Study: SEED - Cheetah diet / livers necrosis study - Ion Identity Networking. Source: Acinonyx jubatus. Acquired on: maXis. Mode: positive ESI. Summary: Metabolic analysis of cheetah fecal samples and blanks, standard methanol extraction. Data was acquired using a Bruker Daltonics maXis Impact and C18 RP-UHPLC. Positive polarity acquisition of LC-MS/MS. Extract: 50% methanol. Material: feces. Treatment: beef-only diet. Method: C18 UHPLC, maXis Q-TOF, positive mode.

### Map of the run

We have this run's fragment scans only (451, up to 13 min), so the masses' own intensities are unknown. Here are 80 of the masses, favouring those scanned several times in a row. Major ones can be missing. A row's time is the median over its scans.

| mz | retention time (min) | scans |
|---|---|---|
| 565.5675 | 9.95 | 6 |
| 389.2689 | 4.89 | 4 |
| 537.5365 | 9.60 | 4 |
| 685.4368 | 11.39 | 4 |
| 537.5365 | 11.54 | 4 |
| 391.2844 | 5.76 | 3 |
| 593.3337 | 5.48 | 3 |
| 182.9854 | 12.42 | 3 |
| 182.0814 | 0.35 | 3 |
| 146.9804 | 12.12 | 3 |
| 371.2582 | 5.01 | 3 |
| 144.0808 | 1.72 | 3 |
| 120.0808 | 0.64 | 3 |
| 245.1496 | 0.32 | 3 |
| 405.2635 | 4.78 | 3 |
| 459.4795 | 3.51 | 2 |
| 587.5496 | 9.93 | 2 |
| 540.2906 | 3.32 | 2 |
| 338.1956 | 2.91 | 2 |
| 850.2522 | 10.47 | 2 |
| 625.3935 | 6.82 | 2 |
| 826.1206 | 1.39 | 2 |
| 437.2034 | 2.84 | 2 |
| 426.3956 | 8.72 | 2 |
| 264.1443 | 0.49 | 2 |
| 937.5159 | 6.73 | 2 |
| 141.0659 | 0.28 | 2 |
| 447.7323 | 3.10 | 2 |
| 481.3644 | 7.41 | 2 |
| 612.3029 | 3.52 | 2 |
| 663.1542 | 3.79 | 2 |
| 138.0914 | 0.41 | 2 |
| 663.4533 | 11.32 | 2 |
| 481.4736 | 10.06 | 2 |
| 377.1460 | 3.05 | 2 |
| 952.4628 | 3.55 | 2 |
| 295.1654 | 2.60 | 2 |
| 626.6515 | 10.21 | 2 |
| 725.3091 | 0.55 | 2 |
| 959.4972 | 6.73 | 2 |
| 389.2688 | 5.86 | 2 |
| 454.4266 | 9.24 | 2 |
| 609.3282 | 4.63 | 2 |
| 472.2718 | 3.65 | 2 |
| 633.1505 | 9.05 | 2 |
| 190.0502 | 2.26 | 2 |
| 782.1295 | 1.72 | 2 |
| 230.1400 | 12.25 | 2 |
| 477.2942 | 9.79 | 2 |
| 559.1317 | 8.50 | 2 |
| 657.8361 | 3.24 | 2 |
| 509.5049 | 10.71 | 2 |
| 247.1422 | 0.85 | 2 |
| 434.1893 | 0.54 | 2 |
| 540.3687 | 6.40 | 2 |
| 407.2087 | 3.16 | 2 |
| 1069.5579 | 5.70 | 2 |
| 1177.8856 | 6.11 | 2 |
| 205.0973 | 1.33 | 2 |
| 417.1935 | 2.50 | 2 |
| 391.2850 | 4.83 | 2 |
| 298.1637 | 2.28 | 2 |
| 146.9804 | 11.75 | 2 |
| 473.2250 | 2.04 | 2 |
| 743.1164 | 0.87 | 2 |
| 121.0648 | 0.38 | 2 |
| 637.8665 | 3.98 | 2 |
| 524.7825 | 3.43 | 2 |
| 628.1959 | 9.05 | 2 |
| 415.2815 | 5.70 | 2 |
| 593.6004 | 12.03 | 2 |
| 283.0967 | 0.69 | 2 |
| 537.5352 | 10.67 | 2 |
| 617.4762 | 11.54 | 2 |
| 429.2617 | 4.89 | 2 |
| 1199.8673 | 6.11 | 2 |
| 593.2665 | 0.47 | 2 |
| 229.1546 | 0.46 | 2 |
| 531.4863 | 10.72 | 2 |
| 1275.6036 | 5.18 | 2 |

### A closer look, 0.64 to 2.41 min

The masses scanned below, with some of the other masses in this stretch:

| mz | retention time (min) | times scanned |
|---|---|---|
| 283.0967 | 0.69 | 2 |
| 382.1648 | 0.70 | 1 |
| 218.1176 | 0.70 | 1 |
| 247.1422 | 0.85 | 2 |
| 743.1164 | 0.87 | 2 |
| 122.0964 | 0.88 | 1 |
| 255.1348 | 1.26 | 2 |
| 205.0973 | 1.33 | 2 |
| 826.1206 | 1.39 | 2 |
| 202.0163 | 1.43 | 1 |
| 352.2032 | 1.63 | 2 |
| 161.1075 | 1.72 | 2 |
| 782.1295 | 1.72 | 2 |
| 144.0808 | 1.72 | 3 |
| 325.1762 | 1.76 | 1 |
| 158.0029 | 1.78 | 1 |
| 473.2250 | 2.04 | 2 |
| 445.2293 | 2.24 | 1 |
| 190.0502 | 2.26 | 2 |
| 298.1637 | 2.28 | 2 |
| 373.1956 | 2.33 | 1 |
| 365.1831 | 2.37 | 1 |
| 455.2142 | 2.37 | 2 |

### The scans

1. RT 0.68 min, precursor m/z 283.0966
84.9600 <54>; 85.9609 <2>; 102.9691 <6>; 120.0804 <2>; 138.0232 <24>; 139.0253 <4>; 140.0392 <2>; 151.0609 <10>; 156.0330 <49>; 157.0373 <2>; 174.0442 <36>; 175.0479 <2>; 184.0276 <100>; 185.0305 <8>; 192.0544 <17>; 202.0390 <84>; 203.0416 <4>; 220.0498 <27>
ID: Reads as calcium adduct ion (CaC11H19N2O4+). (p = 0.78)

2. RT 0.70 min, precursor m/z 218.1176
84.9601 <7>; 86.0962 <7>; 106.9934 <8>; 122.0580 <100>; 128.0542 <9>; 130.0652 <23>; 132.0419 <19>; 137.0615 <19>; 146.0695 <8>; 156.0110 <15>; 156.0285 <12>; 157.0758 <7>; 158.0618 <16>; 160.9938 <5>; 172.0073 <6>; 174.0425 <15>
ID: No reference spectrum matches. No confident formula. Fragments with one fitting formula: 157.0758 C10H9N2+, 130.0652 C9H8N+, 86.0962 C5H12N+. Commonly read as 130.0652 (indole methylene), though other structures fit.

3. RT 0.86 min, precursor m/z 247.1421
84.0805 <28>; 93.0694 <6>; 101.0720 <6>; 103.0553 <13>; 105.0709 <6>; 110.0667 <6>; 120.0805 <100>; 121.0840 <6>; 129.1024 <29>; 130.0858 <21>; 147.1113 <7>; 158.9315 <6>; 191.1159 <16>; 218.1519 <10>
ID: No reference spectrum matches. No confident formula. Fragments with one fitting formula: 130.0858 C6H12NO2+, 129.1024 C6H13N2O+, 120.0805 C8H10N+, 84.0805 C5H10N+. Commonly read as 120.0805 (phenylalanine immonium), 84.0805 (lysine or pipecolate immonium), though other structures fit.

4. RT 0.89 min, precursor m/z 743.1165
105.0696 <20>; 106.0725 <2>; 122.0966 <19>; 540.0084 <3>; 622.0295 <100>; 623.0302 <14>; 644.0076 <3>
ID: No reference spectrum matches. No confident formula. Fragments with one fitting formula: 122.0966 C8H12N+, 105.0696 C8H9+.

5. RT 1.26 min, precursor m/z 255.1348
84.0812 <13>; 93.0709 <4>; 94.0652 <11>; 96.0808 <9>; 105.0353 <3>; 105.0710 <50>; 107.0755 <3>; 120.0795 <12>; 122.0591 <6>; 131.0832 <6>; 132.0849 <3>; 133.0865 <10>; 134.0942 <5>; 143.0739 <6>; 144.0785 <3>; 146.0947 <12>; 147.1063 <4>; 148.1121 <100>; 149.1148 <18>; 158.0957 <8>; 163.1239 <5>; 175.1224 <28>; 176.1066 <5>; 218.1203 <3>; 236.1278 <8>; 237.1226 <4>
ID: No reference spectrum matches. No confident formula. Fragments with one fitting formula: 148.1121 C10H14N+, 96.0808 C6H10N+, 94.0652 C6H8N+, 84.0812 C5H10N+.

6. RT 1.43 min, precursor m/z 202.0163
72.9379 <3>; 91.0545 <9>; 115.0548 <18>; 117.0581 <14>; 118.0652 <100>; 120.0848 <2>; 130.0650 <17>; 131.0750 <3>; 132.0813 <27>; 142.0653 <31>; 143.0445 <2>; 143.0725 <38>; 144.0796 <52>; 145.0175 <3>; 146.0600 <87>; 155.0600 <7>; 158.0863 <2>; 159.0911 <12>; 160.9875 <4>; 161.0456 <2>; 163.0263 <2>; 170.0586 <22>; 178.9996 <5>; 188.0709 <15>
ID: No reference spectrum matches. No confident formula.

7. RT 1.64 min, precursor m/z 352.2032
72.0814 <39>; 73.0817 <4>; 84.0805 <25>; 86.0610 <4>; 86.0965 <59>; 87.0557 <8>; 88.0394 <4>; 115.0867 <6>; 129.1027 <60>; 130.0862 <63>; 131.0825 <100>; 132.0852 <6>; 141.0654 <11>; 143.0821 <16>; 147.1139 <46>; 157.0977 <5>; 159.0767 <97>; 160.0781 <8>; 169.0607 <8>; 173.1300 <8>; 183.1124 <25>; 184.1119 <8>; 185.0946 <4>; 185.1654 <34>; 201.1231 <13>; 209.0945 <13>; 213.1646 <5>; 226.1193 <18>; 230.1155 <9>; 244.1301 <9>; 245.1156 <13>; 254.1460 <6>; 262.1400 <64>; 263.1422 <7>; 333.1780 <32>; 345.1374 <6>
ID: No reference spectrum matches. No confident formula. Fragments with one fitting formula: 159.0767 C6H11N2O3+, 157.0977 C7H13N2O2+, 130.0862 C6H12NO2+, 129.1027 C6H13N2O+, 115.0867 C5H11N2O+, 87.0557 C3H7N2O+, 86.0965 C5H12N+, 84.0805 C5H10N+. Commonly read as 86.0965 (leucine or isoleucine immonium), 84.0805 (lysine or pipecolate immonium), though other structures fit.

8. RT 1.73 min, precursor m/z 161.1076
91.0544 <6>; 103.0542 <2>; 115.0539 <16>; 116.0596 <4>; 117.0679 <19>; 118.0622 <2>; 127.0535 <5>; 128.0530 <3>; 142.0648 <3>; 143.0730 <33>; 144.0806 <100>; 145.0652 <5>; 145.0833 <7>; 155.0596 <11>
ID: Likely Tryptamine, NCCc1c[nH]c2ccccc12 (C10H12N2, [M+H]+). (p = 0.83).
Chance of each structure for C10H12N2 [M+H]+: 83% Tryptamine, NCCc1c[nH]c2ccccc12; 17% none of these
Peak formulas, by exact mass: 91.0544 C7H7+; 115.0539 C9H7+; 143.0730 C10H9N+•; 144.0806 C10H10N+

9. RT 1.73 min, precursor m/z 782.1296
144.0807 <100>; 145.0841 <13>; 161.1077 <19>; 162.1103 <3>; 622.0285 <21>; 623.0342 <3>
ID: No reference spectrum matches. No confident formula. Fragments with one fitting formula: 161.1077 C10H13N2+, 144.0807 C10H10N+.

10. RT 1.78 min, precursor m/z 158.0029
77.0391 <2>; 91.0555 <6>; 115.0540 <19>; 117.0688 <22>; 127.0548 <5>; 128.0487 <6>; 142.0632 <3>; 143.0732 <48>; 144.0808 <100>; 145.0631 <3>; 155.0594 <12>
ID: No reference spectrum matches. No confident formula.

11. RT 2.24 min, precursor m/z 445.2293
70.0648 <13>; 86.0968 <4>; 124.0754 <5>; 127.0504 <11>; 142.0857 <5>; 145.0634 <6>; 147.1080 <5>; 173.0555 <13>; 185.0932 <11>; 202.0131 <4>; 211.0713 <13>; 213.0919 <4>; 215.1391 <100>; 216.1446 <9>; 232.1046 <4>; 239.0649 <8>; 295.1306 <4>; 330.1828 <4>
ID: C19H33N4O8+; most likely C19H32N4O8 as [M+H]+. No structure assigned. (p = 0.75).
Peak formulas, by exact mass: 70.0648 C4H8N+; 124.0754 C7H10NO+; 127.0504 C5H7N2O2+; 142.0857 C7H12NO2+; 173.0555 C6H9N2O4+; 211.0713 C9H11N2O4+; 213.0919 C14H13O2+; 215.1391 C10H19N2O3+

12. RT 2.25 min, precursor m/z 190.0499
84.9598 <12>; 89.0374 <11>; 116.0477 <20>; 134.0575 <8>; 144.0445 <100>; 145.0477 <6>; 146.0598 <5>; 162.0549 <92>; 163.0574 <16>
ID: Likely Kynurenic acid, O=C(O)c1cc(=O)c2ccccc2[nH]1 (C10H7NO3, [M+H]+). (p = 0.78).
Chance of each structure for C10H7NO3 [M+H]+: 78% Kynurenic acid, O=C(O)c1cc(=O)c2ccccc2[nH]1; 5% 8-hydroxy-2-quinolinecarboxylic acid, O=C(O)c1ccc2cccc(O)c2n1; 17% none of these
Peak formulas, by exact mass: 144.0445 C9H6NO+; 146.0598 C9H8NO+; 162.0549 C9H8NO2+

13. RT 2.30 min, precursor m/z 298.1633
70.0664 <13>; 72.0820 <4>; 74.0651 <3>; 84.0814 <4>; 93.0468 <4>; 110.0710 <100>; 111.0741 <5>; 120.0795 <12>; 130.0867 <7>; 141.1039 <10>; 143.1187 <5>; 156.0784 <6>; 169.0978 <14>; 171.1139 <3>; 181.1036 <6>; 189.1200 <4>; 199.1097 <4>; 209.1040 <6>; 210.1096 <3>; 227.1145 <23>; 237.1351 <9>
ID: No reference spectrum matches. No confident formula. Fragments with one fitting formula: 130.0867 C6H12NO2+, 110.0710 C5H8N3+. Commonly read as 110.0710 (histidine immonium), though other structures fit.

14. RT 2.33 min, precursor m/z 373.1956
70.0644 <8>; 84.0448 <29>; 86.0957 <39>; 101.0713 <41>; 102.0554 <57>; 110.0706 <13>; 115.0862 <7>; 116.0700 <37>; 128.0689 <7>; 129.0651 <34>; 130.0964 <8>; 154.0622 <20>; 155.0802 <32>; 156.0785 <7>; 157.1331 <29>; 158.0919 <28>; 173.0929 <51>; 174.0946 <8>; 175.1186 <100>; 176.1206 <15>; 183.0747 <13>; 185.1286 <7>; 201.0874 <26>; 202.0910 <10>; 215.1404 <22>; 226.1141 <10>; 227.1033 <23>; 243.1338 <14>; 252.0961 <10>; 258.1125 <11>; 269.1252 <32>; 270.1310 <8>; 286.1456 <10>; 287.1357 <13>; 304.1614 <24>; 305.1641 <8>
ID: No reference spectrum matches. No confident formula. Fragments with one fitting formula: 115.0862 C5H11N2O+, 102.0554 C4H8NO2+, 101.0713 C4H9N2O+, 84.0448 C4H6NO+. Commonly read as 84.0448 (glutamate or glutamine fragment), though other structures fit.

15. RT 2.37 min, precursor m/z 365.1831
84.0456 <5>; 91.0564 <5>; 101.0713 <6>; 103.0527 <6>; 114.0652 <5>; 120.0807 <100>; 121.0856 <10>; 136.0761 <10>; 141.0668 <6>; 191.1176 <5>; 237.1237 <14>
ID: C17H25N4O5+; most likely C17H24N4O5 as [M+H]+. No structure assigned. (p = 0.84).
Chance of each structure for C17H24N4O5 [M+H]+: 10% CC(N)C(=O)NCC(=O)NC(Cc1ccccc1)C(=O)NC(C)C(=O)O (in silico); 90% none of these
Peak formulas, by exact mass: 101.0713 C4H9N2O+; 120.0807 C8H10N+; 136.0761 C8H10NO+; 141.0668 C6H9N2O2+; 191.1176 C11H15N2O+; 237.1237 C12H17N2O3+

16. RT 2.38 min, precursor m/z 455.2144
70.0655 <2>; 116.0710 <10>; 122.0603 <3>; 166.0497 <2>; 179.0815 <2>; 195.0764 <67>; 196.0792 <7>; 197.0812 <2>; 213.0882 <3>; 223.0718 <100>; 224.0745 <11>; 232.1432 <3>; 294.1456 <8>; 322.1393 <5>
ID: Tentative composition C20H31N4O8+. The call may need more than this one scan. (p = 0.58).
Peak formulas, by exact mass: 116.0710 C5H10NO2+; 195.0764 C9H11N2O3+; 223.0718 C10H11N2O4+; 294.1456 C14H20N3O4+; 322.1393 C15H20N3O5+

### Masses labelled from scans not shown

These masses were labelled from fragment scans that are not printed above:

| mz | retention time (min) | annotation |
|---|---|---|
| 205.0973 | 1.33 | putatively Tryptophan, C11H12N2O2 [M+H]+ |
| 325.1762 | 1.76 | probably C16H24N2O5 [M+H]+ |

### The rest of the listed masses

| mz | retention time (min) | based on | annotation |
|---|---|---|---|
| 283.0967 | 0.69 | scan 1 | probably a calcium adduct ion |
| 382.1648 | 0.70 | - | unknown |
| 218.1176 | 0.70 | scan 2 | unknown |
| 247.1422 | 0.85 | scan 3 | unknown |
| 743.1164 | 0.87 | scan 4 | unknown |
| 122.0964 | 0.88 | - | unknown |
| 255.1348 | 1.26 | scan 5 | unknown |
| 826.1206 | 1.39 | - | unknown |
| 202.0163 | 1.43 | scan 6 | unknown |
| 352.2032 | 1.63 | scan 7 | unknown |
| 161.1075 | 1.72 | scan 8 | likely Tryptamine, C10H12N2 [M+H]+ |
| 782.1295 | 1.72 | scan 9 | unknown |
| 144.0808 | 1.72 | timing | probably [M+H-NH3]+ of the molecule that gives 161.1075 (likely Tryptamine) |
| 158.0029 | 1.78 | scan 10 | unknown |
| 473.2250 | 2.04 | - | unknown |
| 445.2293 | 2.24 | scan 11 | probably C19H32N4O8 [M+H]+ |
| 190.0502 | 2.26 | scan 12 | likely Kynurenic acid, C10H7NO3 [M+H]+ |
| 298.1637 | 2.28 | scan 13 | unknown |
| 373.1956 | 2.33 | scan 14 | unknown |
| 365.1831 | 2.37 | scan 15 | probably C17H24N4O5 [M+H]+ |
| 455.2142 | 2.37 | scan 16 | tentatively C20H31N4O8+ |

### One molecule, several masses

- At 1.72 min, 2 masses probably come from one molecule, likely Tryptamine (C10H12N2): 161.1075 [M+H]+ and 144.0808 [M+H-NH3]+.